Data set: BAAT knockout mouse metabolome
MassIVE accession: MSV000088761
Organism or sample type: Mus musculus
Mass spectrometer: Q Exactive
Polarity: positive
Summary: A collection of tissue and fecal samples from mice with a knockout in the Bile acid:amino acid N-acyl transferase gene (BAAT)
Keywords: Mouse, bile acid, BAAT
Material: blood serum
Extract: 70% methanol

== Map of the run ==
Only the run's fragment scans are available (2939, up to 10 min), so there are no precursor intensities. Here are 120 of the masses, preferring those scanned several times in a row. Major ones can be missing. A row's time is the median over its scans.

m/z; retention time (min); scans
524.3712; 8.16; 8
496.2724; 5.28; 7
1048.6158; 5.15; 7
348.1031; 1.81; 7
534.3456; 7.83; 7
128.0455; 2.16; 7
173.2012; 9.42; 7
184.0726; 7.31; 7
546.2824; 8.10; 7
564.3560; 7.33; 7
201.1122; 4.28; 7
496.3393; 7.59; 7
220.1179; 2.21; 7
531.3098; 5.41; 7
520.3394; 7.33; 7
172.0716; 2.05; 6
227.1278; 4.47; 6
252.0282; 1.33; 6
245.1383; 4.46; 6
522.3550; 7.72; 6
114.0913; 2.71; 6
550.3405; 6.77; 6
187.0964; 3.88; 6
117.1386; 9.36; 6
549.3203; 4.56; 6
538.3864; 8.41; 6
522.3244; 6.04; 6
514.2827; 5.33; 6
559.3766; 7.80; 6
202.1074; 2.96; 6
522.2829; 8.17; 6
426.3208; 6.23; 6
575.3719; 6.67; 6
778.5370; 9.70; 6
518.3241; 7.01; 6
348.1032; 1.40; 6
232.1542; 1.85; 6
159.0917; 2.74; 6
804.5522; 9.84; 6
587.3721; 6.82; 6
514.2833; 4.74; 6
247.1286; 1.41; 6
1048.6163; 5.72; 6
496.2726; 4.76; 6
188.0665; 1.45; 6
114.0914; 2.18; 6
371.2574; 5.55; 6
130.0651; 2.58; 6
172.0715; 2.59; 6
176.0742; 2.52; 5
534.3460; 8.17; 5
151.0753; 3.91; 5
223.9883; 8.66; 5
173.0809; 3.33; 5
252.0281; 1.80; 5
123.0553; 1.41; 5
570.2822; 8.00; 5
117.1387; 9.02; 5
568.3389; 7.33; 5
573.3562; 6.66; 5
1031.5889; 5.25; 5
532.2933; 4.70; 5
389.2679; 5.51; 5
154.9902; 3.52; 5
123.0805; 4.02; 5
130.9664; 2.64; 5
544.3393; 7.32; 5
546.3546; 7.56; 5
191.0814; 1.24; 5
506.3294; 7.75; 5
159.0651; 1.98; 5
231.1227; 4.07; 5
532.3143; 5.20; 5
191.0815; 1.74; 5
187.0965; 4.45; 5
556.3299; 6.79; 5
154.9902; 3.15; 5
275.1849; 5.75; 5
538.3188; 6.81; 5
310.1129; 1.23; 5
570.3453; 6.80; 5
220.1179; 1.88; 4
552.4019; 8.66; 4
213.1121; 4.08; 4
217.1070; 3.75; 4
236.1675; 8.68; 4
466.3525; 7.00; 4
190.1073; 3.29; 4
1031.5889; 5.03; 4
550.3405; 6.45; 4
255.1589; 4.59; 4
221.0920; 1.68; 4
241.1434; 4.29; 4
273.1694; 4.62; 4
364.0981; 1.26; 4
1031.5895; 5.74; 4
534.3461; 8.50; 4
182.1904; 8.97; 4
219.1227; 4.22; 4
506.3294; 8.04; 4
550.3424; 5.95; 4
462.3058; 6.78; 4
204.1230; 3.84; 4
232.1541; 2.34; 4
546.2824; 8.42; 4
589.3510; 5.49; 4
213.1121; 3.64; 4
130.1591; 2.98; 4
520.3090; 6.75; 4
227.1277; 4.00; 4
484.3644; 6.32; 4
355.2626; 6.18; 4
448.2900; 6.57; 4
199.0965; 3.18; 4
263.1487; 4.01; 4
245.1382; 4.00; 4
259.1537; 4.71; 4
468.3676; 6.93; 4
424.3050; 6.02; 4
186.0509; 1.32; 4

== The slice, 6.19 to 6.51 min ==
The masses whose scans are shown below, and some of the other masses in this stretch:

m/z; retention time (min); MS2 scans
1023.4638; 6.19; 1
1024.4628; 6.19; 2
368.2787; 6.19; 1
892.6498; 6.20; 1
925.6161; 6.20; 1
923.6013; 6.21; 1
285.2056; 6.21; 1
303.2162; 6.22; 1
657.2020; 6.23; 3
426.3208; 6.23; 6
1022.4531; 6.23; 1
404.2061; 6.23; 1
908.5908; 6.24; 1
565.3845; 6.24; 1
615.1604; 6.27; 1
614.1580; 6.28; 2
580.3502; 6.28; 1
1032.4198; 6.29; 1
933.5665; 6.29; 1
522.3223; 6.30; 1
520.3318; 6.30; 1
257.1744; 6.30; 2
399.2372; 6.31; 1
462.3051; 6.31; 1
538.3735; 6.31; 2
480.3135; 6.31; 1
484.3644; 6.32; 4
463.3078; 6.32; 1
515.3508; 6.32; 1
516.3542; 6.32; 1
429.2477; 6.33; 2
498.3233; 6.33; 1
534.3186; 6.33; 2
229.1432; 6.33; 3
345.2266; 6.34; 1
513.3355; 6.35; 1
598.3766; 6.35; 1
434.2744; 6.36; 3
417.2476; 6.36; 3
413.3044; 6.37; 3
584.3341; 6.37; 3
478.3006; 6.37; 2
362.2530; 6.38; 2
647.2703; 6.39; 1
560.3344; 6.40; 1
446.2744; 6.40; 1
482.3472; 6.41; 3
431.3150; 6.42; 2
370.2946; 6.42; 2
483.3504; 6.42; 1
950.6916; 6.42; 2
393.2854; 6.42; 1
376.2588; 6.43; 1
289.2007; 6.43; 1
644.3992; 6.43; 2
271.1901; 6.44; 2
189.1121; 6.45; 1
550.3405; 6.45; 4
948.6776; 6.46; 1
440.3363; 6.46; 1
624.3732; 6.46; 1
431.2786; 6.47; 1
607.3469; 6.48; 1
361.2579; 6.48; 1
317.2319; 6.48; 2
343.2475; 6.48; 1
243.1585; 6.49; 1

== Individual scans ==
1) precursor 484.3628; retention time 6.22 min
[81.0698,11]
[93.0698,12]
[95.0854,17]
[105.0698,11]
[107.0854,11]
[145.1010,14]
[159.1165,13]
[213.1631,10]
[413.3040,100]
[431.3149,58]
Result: Composition C27H50NO6+; not identified further. (p = 1.00). Likely class: Steroids and steroid derivatives.
Peak assignments:
- 81.0698 C6H9+
- 93.0698 C7H9+
- 95.0854 C7H11+
- 105.0698 C8H9+
- 107.0854 C8H11+
- 145.1010 C11H13+
- 159.1165 C12H15+
- 213.1631 C16H21+
- 413.3040 C27H41O3+
- 431.3149 C27H43O4+

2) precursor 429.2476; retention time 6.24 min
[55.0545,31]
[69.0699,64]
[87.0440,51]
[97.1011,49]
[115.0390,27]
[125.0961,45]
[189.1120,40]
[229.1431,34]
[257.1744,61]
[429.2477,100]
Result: Likely formula C22H36O8 ([M+H]+, ion C22H37O8+). (p = 0.79).
Peak assignments:
- 55.0545 C4H7+
- 69.0699 C5H9+
- 87.0440 C4H7O2+
- 97.1011 C7H13+
- 115.0390 C5H7O3+
- 125.0961 C8H13O+
- 189.1120 C9H17O4+
- 229.1431 C12H21O4+
- 257.1744 C14H25O4+
- 429.2477 precursor

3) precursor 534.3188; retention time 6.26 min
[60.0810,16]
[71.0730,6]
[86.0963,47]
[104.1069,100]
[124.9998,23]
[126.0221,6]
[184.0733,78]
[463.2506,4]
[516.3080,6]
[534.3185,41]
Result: Probably PC 18:2, C26H48NO8P, as [M+H]+. (p = 0.86).
Peak assignments:
- 60.0810 C3H10N+
- 86.0963 C5H12N+
- 104.1069 C5H14NO+
- 124.9998 C2H6O4P+
- 184.0733 C5H15NO4P+
- 516.3080 C26H47NO7P+
- 534.3185 precursor

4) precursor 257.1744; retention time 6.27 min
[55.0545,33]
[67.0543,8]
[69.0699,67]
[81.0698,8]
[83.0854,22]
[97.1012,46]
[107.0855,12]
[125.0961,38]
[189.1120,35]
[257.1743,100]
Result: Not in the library, but it fragments like Azelaic acid (O=C(O)CCCCCCCC(=O)O) offset by +68.0626 = +C5H8. Likely C14H24O4, observed as [M+H]+. The scaffold is a hypothesis.
Peak assignments:
- 55.0545 C4H7+
- 67.0543 C5H7+
- 69.0699 C5H9+
- 81.0698 C6H9+
- 83.0854 C6H11+
- 97.1012 C7H13+
- 107.0855 C8H11+
- 125.0961 C8H13O+
- 189.1120 C9H17O4+
- 257.1743 precursor

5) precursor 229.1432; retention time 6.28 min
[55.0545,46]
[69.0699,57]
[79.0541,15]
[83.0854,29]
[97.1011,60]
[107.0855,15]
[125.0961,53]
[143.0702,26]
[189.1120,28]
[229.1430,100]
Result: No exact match. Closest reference: Azelaic acid, O=C(O)CCCCCCCC(=O)O ([M+H-H2O]+ 171.1016), shifted by +58.0419 (+C3H6O). That gives C12H21O4+. The scaffold is a hypothesis.
Peak assignments:
- 55.0545 C4H7+
- 69.0699 C5H9+
- 79.0541 C6H7+
- 83.0854 C6H11+
- 97.1011 C7H13+
- 107.0855 C8H11+
- 125.0961 C8H13O+
- 229.1430 precursor

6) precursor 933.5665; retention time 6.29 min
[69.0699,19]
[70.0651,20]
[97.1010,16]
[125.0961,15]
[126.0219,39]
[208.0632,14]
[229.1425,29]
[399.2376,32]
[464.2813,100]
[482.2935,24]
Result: Small ions: 125.0961 C8H13O+, 97.1010 C7H13+, 70.0651 C4H8N+, 69.0699 C5H9+. No formula scored well. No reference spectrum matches.

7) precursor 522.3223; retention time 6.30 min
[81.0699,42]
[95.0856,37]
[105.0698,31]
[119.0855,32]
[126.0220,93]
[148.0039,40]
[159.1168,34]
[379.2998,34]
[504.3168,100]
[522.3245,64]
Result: Composition C29H48NO5S+; not identified further. (p = 0.97).
Peak assignments:
- 81.0699 C6H9+
- 95.0856 C7H11+
- 105.0698 C8H9+
- 119.0855 C9H11+
- 126.0220 C2H8NO3S+
- 159.1168 C12H15+
- 379.2998 C27H39O+
- 522.3245 precursor

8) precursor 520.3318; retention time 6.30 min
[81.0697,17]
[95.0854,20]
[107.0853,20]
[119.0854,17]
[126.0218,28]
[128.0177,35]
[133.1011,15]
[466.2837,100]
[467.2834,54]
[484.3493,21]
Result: Small ions: 133.1011 C10H13+, 119.0854 C9H11+, 107.0853 C8H11+, 95.0854 C7H11+, 81.0697 C6H9+. No formula scored well. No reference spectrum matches.

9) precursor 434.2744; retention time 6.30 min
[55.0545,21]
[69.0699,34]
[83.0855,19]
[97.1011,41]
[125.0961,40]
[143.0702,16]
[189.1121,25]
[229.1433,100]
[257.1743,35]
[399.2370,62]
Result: Likely formula C21H36O8 ([M+NH4]+, ion C21H40NO8+). (p = 0.97).
Peak assignments:
- 55.0545 C4H7+
- 69.0699 C5H9+
- 83.0855 C6H11+
- 97.1011 C7H13+
- 125.0961 C8H13O+
- 143.0702 C7H11O3+
- 189.1121 C9H17O4+
- 229.1433 C12H21O4+
- 257.1743 C14H25O4+
- 399.2370 C21H35O7+
Ranked candidates for C21H36O8 [M+NH4]+:
- CC(C)(COC(=O)CCCCCCCC(=O)O)COC(=O)CCCCCC(=O)O (in silico) (21%)
- not listed (79%)

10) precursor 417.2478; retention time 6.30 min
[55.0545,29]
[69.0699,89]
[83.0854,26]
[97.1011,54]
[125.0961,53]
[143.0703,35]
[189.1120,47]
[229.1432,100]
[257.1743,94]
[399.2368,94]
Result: Elutes with scan 9, and the two masses fit one molecule, C21H36O8, as [M+NH4]+ there and [M+H]+ here. The ion is then C21H37O8+.
Peak assignments:
- 55.0545 C4H7+
- 69.0699 C5H9+
- 83.0854 C6H11+
- 97.1011 C7H13+
- 125.0961 C8H13O+
- 143.0703 C7H11O3+
- 189.1120 C9H17O4+
- 229.1432 C12H21O4+
- 257.1743 C14H25O4+
- 399.2368 C21H35O7+
Ranked candidates for C21H36O8 [M+H]+:
- CC(C)(COC(=O)CCCCCCCC(=O)O)COC(=O)CCCCCC(=O)O (in silico) (18%)
- not listed (82%)

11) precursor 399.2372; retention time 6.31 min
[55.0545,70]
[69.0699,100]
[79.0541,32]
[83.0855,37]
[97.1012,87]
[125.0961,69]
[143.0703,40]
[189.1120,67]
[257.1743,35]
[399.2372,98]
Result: Elutes with scan 9, and the two masses fit one molecule, C21H36O8, as [M+NH4]+ there and [M+H-H2O]+ here. The ion is then C21H35O7+.
Peak assignments:
- 55.0545 C4H7+
- 69.0699 C5H9+
- 79.0541 C6H7+
- 83.0855 C6H11+
- 97.1012 C7H13+
- 125.0961 C8H13O+
- 143.0703 C7H11O3+
- 189.1120 C9H17O4+
- 257.1743 C14H25O4+
- 399.2372 precursor

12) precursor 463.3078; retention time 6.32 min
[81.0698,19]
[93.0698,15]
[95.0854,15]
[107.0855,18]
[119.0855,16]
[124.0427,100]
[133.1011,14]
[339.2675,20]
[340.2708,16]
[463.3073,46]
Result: Ion formula probably C27H44NO3S+. The selected precursor is its M+1 isotope peak. (p = 0.68)

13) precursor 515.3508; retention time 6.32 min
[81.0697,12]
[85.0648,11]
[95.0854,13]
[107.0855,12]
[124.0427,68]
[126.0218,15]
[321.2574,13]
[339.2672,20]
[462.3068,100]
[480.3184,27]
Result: Likely formula C27H47NO5S ([M+NH4]+, ion C27H51N2O5S+). (p = 0.96).
Peak assignments:
- 81.0697 C6H9+
- 85.0648 C5H9O+
- 95.0854 C7H11+
- 107.0855 C8H11+
- 124.0427 C3H10NO2S+
- 126.0218 C2H8NO3S+
- 339.2672 C24H35O+
Ranked candidates for C27H47NO5S [M+NH4]+:
- CC(CCC(=O)NCCS(C)(=O)=O)C1CCC2C3C(O)CC4CC(O)CCC4(C)C3CCC12C (47%)
- CC(CCC(=O)NCCS(C)(=O)=O)C1CCC2C3CCC4CC(O)CCC4(C)C3CC(O)C12C (6%)
- not listed (47%)

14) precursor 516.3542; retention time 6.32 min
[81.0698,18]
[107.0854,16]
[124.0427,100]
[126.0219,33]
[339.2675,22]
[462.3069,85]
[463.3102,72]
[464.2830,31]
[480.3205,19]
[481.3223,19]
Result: Likely formula C27H47NO5S ([M+NH4]+, ion C27H51N2O5S+). The selected precursor is its M+1 isotope peak. (p = 0.71)

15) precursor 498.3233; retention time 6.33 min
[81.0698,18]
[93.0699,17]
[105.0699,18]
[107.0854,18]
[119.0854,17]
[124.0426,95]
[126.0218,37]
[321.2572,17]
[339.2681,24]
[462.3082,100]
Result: Appears at about the same time as scan 13, and the two masses fit one molecule, C27H47NO5S, as [M+NH4]+ there and [M+H]+ here. The ion is then C27H48NO5S+.
Peak assignments:
- 81.0698 C6H9+
- 93.0699 C7H9+
- 105.0699 C8H9+
- 107.0854 C8H11+
- 119.0854 C9H11+
- 124.0426 C3H10NO2S+
- 126.0218 C2H8NO3S+
- 321.2572 C24H33+
- 339.2681 C24H35O+
Ranked candidates for C27H47NO5S [M+H]+:
- CC(CCC(=O)NCCS(C)(=O)=O)C1CCC2C3CCC4CC(O)CCC4(C)C3CC(O)C12C (47%)
- CC(CCC(=O)NCCS(C)(=O)=O)C1CCC2C3C(O)CC4CC(O)CCC4(C)C3CCC12C (10%)
- CC(CCC(=O)NCC(C)S(=O)(=O)O)C1CCC2C3CCC4CC(O)CCC4(C)C3CCC12C (4%)
- CC(CS(=O)(=O)O)NC(=O)CCC(C)C1CCC2C3CCC4CC(O)CCC4(C)C3CCC12C (3%)
- not listed (36%)

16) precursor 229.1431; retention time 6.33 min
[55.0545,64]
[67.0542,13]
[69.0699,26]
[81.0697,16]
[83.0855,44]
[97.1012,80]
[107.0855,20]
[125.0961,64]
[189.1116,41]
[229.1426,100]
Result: Composition C12H21O4+; not identified further. (p = 0.99).
Peak assignments:
- 55.0545 C4H7+
- 67.0542 C5H7+
- 69.0699 C5H9+
- 81.0697 C6H9+
- 83.0855 C6H11+
- 97.1012 C7H13+
- 107.0855 C8H11+
- 125.0961 C8H13O+
- 189.1116 C9H17O4+
- 229.1426 precursor

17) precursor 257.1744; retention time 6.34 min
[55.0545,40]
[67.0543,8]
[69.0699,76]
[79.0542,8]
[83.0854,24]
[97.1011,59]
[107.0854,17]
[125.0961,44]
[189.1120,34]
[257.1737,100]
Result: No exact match. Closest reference: Azelaic acid, O=C(O)CCCCCCCC(=O)O ([M+H]+ 189.1121), shifted by +68.0626 (+C5H8). That gives C14H24O4 ([M+H]+). The formula is firmer than the structure.
Peak assignments:
- 55.0545 C4H7+
- 67.0543 C5H7+
- 69.0699 C5H9+
- 79.0542 C6H7+
- 83.0854 C6H11+
- 97.1011 C7H13+
- 107.0854 C8H11+
- 125.0961 C8H13O+
- 189.1120 C9H17O4+
- 257.1737 precursor

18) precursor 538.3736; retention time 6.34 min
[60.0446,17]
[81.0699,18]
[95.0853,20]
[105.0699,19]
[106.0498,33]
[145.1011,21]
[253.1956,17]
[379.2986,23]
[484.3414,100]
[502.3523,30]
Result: Likely formula C30H51NO7 ([M+H]+, ion C30H52NO7+). (p = 0.98).
Peak assignments:
- 60.0446 C2H6NO+
- 81.0699 C6H9+
- 95.0853 C7H11+
- 105.0699 C8H9+
- 106.0498 C3H8NO3+
- 145.1011 C11H13+
- 253.1956 C19H25+
- 379.2986 C27H39O+
- 484.3414 C30H46NO4+
- 502.3523 C30H48NO5+
Ranked candidates for C30H51NO7 [M+H]+:
- CC(CCCC(C)C1CCC2C3C(O)CC4CC(O)CCC4(C)C3CC(O)C12C)C(=O)NC(CO)C(=O)O (in silico) (15%)
- not listed (85%)

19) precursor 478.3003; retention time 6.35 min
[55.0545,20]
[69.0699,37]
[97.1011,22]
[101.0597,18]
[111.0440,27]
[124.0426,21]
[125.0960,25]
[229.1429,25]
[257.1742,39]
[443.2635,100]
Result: Composition C23H44NO9+; not identified further. (p = 0.96).
Peak assignments:
- 55.0545 C4H7+
- 69.0699 C5H9+
- 97.1011 C7H13+
- 101.0597 C5H9O2+
- 111.0440 C6H7O2+
- 125.0960 C8H13O+
- 229.1429 C12H21O4+
- 257.1742 C14H25O4+
- 443.2635 C23H39O8+

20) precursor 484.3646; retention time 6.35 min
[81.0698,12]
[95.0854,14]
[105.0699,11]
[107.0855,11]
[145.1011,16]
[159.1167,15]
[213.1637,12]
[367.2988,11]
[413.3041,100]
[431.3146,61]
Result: Composition C27H50NO6+; not identified further. (p = 1.00).
Peak assignments:
- 81.0698 C6H9+
- 95.0854 C7H11+
- 105.0699 C8H9+
- 107.0855 C8H11+
- 145.1011 C11H13+
- 159.1167 C12H15+
- 213.1637 C16H21+
- 367.2988 C26H39O+
- 413.3041 C27H41O3+
- 431.3146 C27H43O4+

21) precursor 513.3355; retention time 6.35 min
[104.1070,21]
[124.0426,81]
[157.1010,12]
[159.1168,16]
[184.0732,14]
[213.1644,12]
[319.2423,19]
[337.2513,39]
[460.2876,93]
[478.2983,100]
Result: Ion formula probably C27H49N2O5S+. (p = 0.69).
Peak assignments:
- 104.1070 C5H14NO+
- 124.0426 C3H10NO2S+
- 157.1010 C12H13+
- 159.1168 C12H15+
- 213.1644 C16H21+
- 460.2876 C27H42NO3S+
- 478.2983 C27H44NO4S+
Ranked candidates for C27H45NO5S [M+NH4]+:
- CC(CCC(=O)NCCS(C)(=O)=O)C1CCC2C3C(O)CC4CC(=O)CCC4(C)C3CCC12C (in silico) (11%)
- not listed (89%)

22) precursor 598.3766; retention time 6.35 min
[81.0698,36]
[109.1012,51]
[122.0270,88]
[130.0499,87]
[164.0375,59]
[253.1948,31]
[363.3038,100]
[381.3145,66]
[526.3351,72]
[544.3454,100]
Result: Ion formula probably C32H56NO7S+. (p = 0.69).
Peak assignments:
- 81.0698 C6H9+
- 109.1012 C8H13+
- 122.0270 C3H8NO2S+
- 130.0499 C5H8NO3+
- 164.0375 C5H10NO3S+
- 253.1948 C19H25+
- 381.3145 C27H41O+
- 526.3351 C32H48NO3S+
- 544.3454 C32H50NO4S+

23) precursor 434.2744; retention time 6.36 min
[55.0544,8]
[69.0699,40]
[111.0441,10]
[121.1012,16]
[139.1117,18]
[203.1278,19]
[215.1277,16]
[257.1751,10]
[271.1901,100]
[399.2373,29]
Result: Likely formula C21H36O8 ([M+NH4]+, ion C21H40NO8+). (p = 0.97).
Peak assignments:
- 55.0544 C4H7+
- 69.0699 C5H9+
- 111.0441 C6H7O2+
- 121.1012 C9H13+
- 139.1117 C9H15O+
- 203.1278 C10H19O4+
- 215.1277 C11H19O4+
- 257.1751 C14H25O4+
- 271.1901 C15H27O4+
- 399.2373 C21H35O7+
Ranked candidates for C21H36O8 [M+NH4]+:
- CC(C)(COC(=O)CCCCCCCCC(=O)O)COC(=O)CCCCC(=O)O (in silico) (19%)
- not listed (81%)

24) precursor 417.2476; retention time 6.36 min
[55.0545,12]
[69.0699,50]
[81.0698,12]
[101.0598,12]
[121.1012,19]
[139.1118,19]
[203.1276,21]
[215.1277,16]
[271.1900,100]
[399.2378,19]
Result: Comes out with scan 9, and together they fit one molecule, C21H36O8, as [M+NH4]+ there and [M+H]+ here. That would make the ion C21H37O8+.
Peak assignments:
- 55.0545 C4H7+
- 69.0699 C5H9+
- 81.0698 C6H9+
- 101.0598 C5H9O2+
- 121.1012 C9H13+
- 139.1118 C9H15O+
- 203.1276 C10H19O4+
- 215.1277 C11H19O4+
- 271.1900 C15H27O4+
- 399.2378 C21H35O7+
Ranked candidates for C21H36O8 [M+H]+:
- CC(C)(COC(=O)CCCCCCCCC(=O)O)COC(=O)CCCCC(=O)O (in silico) (20%)
- not listed (80%)

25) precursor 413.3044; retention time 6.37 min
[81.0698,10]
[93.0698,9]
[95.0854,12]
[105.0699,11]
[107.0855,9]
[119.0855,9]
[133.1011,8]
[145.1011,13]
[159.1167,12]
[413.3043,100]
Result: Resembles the [M+H]+ spectrum of Dehydroeburicoic acid (C=C(CCC(C(=O)O)C1CCC2(C)C3=CCC4C(C)(CCC(O)C4(C)C)C3=CCC12C)C(C)C, m/z 469.3676); the precursor differs by -C4H8. That gives C27H40O3 ([M+H]+). The formula is firmer than the structure.
Peak assignments:
- 81.0698 C6H9+
- 93.0698 C7H9+
- 95.0854 C7H11+
- 105.0699 C8H9+
- 107.0855 C8H11+
- 119.0855 C9H11+
- 133.1011 C10H13+
- 145.1011 C11H13+
- 159.1167 C12H15+
- 413.3043 precursor

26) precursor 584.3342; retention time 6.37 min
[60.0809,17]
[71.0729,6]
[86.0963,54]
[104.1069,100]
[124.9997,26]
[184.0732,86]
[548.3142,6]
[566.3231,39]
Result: A weak lead: LPC 22:6;O, C30H50NO8P, [M+H]+. (p = 0.59).
Peak assignments:
- 60.0809 C3H10N+
- 86.0963 C5H12N+
- 104.1069 C5H14NO+
- 124.9997 C2H6O4P+
- 184.0732 C5H15NO4P+
- 548.3142 C30H47NO6P+
- 566.3231 C30H49NO7P+

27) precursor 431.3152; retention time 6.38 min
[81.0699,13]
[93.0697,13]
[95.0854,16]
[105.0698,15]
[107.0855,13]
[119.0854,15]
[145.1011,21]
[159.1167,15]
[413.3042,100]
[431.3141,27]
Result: Composition C27H43O4+; not identified further. (p = 1.00).
Peak assignments:
- 81.0699 C6H9+
- 93.0697 C7H9+
- 95.0854 C7H11+
- 105.0698 C8H9+
- 107.0855 C8H11+
- 119.0854 C9H11+
- 145.1011 C11H13+
- 159.1167 C12H15+
- 413.3042 C27H41O3+
- 431.3141 precursor

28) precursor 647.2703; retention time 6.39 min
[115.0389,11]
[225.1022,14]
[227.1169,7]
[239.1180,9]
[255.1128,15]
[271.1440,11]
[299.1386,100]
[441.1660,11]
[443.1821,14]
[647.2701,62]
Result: Small ions: 115.0389 C5H7O3+. No formula scored well. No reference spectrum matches.

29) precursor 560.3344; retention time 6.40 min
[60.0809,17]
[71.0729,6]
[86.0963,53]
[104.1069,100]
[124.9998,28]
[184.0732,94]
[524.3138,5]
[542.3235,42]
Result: Likely formula C28H50NO8P ([M+H]+, ion C28H51NO8P+). (p = 0.99).
Peak assignments:
- 60.0809 C3H10N+
- 86.0963 C5H12N+
- 104.1069 C5H14NO+
- 124.9998 C2H6O4P+
- 184.0732 C5H15NO4P+
- 524.3138 C28H47NO6P+
- 542.3235 C28H49NO7P+

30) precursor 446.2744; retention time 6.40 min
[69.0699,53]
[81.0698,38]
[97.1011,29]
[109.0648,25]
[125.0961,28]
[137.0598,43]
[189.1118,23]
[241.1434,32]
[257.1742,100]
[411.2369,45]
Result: Appears at about the same time as scan 2, and the two masses fit one molecule, C22H36O8, as [M+H]+ there and [M+NH4]+ here. The ion is then C22H40NO8+.
Peak assignments:
- 69.0699 C5H9+
- 81.0698 C6H9+
- 97.1011 C7H13+
- 109.0648 C7H9O+
- 125.0961 C8H13O+
- 137.0598 C8H9O2+
- 189.1118 C9H17O4+
- 241.1434 C13H21O4+
- 257.1742 C14H25O4+
- 411.2369 C22H35O7+

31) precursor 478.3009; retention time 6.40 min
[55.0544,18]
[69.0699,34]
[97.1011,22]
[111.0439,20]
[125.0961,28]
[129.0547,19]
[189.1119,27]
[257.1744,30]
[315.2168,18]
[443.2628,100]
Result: Likely formula C23H40O9 ([M+NH4]+, ion C23H44NO9+). (p = 0.92).
Peak assignments:
- 55.0544 C4H7+
- 69.0699 C5H9+
- 97.1011 C7H13+
- 111.0439 C6H7O2+
- 125.0961 C8H13O+
- 129.0547 C6H9O3+
- 189.1119 C9H17O4+
- 257.1744 C14H25O4+
- 315.2168 C17H31O5+
- 443.2628 C23H39O8+

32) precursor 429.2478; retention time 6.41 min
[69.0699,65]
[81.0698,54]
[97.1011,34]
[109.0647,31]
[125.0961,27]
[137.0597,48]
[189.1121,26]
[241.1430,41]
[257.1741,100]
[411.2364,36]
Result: Composition C22H37O8+; not identified further. (p = 0.97).
Peak assignments:
- 69.0699 C5H9+
- 81.0698 C6H9+
- 97.1011 C7H13+
- 109.0647 C7H9O+
- 125.0961 C8H13O+
- 137.0597 C8H9O2+
- 189.1121 C9H17O4+
- 241.1430 C13H21O4+
- 257.1741 C14H25O4+
- 411.2364 C22H35O7+

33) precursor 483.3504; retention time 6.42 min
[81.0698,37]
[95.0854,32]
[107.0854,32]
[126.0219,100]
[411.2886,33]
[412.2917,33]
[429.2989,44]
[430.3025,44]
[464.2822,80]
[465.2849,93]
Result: Likely formula C27H44O6 ([M+NH4]+, ion C27H48NO6+). The selected precursor is its M+1 isotope peak. (p = 0.90)

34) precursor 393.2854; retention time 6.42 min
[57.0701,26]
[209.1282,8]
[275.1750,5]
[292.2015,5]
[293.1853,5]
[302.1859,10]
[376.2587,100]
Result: [M+NH4]+ of C21H33N3O3; best candidate, uncertain: CC(C)(C)C(=O)Nc1cc(NC(=O)C(C)(C)C)cc(NC(=O)C(C)(C)C)c1. (p = 0.60).
Peak assignments:
- 57.0701 C4H9+
- 209.1282 C11H17N2O2+
- 275.1750 C16H23N2O2+
- 292.2015 C16H26N3O2+
- 293.1853 C16H25N2O3+
- 376.2587 C21H34N3O3+
Ranked candidates for C21H33N3O3 [M+NH4]+:
- CC(C)(C)C(=O)Nc1cc(NC(=O)C(C)(C)C)cc(NC(=O)C(C)(C)C)c1 (60%)
- not listed (40%)

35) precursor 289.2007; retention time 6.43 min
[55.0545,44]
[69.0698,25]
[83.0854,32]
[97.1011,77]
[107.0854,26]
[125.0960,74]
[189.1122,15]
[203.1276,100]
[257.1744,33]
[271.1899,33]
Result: Likely formula C15H28O5 ([M+H]+, ion C15H29O5+). (p = 0.99).
Peak assignments:
- 55.0545 C4H7+
- 69.0698 C5H9+
- 83.0854 C6H11+
- 97.1011 C7H13+
- 107.0854 C8H11+
- 125.0960 C8H13O+
- 189.1122 C9H17O4+
- 203.1276 C10H19O4+
- 257.1744 C14H25O4+
- 271.1899 C15H27O4+
Ranked candidates for C15H28O5 [M+H]+:
- COC(=O)CCCCCCCC(=O)OCC(C)(C)CO (in silico) (11%)
- not listed (89%)

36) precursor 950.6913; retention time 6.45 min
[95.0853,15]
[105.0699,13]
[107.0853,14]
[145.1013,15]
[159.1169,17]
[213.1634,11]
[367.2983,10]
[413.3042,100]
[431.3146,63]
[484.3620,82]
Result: Likely CC(CCCC(CO)C(=O)O)C1CCC2C3C(O)CC4CC(O)CCC4(C)C3CC(O)C12C or a close isomer (C27H46O6, [2M+NH4]+). (p = 0.73). Likely class: Steroids and steroid derivatives. This ion alone may not settle the call.
Peak assignments:
- 95.0853 C7H11+
- 105.0699 C8H9+
- 107.0853 C8H11+
- 145.1013 C11H13+
- 159.1169 C12H15+
- 213.1634 C16H21+
- 367.2983 C26H39O+
- 413.3042 C27H41O3+
- 431.3146 C27H43O4+
- 484.3620 C27H50NO6+

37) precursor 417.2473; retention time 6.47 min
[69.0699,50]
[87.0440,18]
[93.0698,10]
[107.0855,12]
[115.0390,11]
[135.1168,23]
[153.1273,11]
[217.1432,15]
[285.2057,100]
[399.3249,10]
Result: Appears at about the same time as scan 9, and the two masses fit one molecule, C21H36O8, as [M+NH4]+ there and [M+H]+ here. That would make the ion C21H37O8+.
Peak assignments:
- 69.0699 C5H9+
- 87.0440 C4H7O2+
- 93.0698 C7H9+
- 107.0855 C8H11+
- 115.0390 C5H7O3+
- 135.1168 C10H15+
- 153.1273 C10H17O+
- 217.1432 C11H21O4+
- 285.2057 C16H29O4+
Ranked candidates for C21H36O8 [M+H]+:
- CC(C)(COC(=O)CCCCCCCCCC(=O)O)COC(=O)CCCC(=O)O (in silico) (18%)
- not listed (82%)

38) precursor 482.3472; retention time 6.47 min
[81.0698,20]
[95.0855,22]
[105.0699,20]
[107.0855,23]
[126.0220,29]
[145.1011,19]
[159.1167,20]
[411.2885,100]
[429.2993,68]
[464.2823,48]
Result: Likely formula C27H44O6 ([M+NH4]+, ion C27H48NO6+). (p = 0.75).
Peak assignments:
- 81.0698 C6H9+
- 95.0855 C7H11+
- 105.0699 C8H9+
- 107.0855 C8H11+
- 145.1011 C11H13+
- 159.1167 C12H15+
- 411.2885 C27H39O3+
- 429.2993 C27H41O4+

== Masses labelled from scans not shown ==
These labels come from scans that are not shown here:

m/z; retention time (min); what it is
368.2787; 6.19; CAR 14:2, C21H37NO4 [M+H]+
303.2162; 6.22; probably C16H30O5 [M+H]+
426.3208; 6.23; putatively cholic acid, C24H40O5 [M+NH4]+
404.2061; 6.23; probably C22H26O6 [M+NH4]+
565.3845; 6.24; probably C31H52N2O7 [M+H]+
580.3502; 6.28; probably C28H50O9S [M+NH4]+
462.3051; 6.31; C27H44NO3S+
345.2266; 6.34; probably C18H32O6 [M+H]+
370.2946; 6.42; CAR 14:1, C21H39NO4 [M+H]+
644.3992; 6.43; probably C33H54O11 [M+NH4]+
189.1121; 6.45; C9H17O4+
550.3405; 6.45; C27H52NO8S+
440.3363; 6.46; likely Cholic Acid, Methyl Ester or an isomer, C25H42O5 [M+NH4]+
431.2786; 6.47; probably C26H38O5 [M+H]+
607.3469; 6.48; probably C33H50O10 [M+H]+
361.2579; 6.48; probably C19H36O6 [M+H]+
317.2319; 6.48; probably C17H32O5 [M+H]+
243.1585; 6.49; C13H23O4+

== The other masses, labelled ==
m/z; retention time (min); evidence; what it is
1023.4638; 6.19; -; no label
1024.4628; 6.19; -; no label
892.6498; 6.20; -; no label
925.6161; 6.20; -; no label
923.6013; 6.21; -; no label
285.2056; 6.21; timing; probably [M+H-H2O]+ of the molecule that gives 303.2162 (C16H30O5)
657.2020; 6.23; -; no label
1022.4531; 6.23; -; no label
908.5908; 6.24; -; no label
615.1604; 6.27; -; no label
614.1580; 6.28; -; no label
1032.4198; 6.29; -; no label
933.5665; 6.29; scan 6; no label
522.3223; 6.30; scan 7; C29H48NO5S+
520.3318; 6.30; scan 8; no label
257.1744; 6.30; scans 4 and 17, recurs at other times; probably C14H24O4 [M+H]+ (perhaps background, or a peak's tail)
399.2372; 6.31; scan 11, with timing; probably [M+H-H2O]+ of the molecule that gives 417.2476 (C21H36O8)
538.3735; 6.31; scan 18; probably C30H51NO7 [M+H]+
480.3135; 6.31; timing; probably [M+H-H2O]+ of the molecule that gives 498.3233 (C27H47NO5S)
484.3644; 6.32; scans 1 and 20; C27H50NO6+
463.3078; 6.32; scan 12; perhaps an isotope peak of C27H44NO3S+
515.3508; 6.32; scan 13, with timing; probably [M+NH4]+ of the molecule that gives 498.3233 (C27H47NO5S)
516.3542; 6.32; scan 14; perhaps an isotope peak of C27H51N2O5S+
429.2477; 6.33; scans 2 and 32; probably C22H36O8 [M+H]+
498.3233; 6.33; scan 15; probably C27H47NO5S [M+H]+
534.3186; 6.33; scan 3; likely PC 18:2, C26H48NO8P [M+H]+
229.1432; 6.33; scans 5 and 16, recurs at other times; C12H21O4+ (perhaps background, or a peak's tail)
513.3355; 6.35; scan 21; tentatively C27H49N2O5S+
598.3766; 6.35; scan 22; tentatively C32H56NO7S+
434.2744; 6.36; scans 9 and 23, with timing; probably [M+NH4]+ of the molecule that gives 417.2476 (C21H36O8)
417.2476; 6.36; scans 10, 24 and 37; probably C21H36O8 [M+H]+
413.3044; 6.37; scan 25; probably C27H40O3 [M+H]+
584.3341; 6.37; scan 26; tentatively LPC 22:6;O, C30H50NO8P [M+H]+
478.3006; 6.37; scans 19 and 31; probably C23H40O9 [M+NH4]+
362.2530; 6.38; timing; probably [M+NH4]+ of the molecule that gives 345.2266 (C18H32O6)
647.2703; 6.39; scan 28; no label
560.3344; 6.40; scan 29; probably C28H50NO8P [M+H]+
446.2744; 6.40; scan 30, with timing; probably [M+NH4]+ of the molecule that gives 429.2477 (C22H36O8)
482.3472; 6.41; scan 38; probably C27H44O6 [M+NH4]+
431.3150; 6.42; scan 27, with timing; probably [M+H-2H2O]+ of the molecule that gives 950.6916 (C27H46O6)
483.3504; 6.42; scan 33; perhaps an isotope peak of C27H48NO6+
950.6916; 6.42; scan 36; likely CC(CCCC(CO)C(=O)O)C1CCC2C3C(O)CC4CC(O)CCC4(C)C3CC(O)C12C or an isomer, C27H46O6 [2M+NH4]+
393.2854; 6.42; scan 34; tentatively CC(C)(C)C(=O)Nc1cc(NC(=O)C(C)(C)C)cc(NC(=O)C(C)(C)C)c1, C21H33N3O3 [M+NH4]+, usually a lab contaminant
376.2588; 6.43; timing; probably [M+H]+ of the molecule that gives 393.2854 (C21H33N3O3), usually a lab contaminant
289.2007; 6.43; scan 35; probably C15H28O5 [M+H]+
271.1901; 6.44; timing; probably [M+H-H2O]+ of the molecule that gives 289.2007 (C15H28O5)
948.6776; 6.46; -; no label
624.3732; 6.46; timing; probably [M+NH4]+ of the molecule that gives 607.3469 (C33H50O10)
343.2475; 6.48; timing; probably [M+H-H2O]+ of the molecule that gives 361.2579 (C19H36O6)

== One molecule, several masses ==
- At 6.22 min, 2 masses probably come from one molecule, C16H30O5: 303.2162 [M+H]+ and 285.2056 [M+H-H2O]+.
- At 6.33 min, 2 masses probably come from one molecule, C22H36O8: 429.2477 [M+H]+ and 446.2744 [M+NH4]+.
- At 6.33 min, 3 masses probably come from one molecule, C27H47NO5S: 498.3233 [M+H]+, 515.3508 [M+NH4]+ and 480.3135 [M+H-H2O]+.
- At 6.34 min, 2 masses probably come from one molecule, C18H32O6: 345.2266 [M+H]+ and 362.2530 [M+NH4]+.
- At 6.36 min, 3 masses probably come from one molecule, C21H36O8: 417.2476 [M+H]+, 434.2744 [M+NH4]+ and 399.2372 [M+H-H2O]+.
- At 6.42 min, 2 masses probably come from one molecule, likely CC(CCCC(CO)C(=O)O)C1CCC2C3C(O)CC4CC(O)CCC4(C)C3CC(O)C12C or an isomer (C27H46O6): 950.6916 [2M+NH4]+ and 431.3150 [M+H-2H2O]+.
- At 6.42 min, 2 masses probably come from one molecule, tentatively CC(C)(C)C(=O)Nc1cc(NC(=O)C(C)(C)C)cc(NC(=O)C(C)(C)C)c1 (C21H33N3O3), usually a lab contaminant: 393.2854 [M+NH4]+ and 376.2588 [M+H]+.
- At 6.43 min, 2 masses probably come from one molecule, C15H28O5: 289.2007 [M+H]+ and 271.1901 [M+H-H2O]+.
- At 6.48 min, 2 masses probably come from one molecule, C33H50O10: 607.3469 [M+H]+ and 624.3732 [M+NH4]+.
- At 6.48 min, 2 masses probably come from one molecule, C19H36O6: 361.2579 [M+H]+ and 343.2475 [M+H-H2O]+.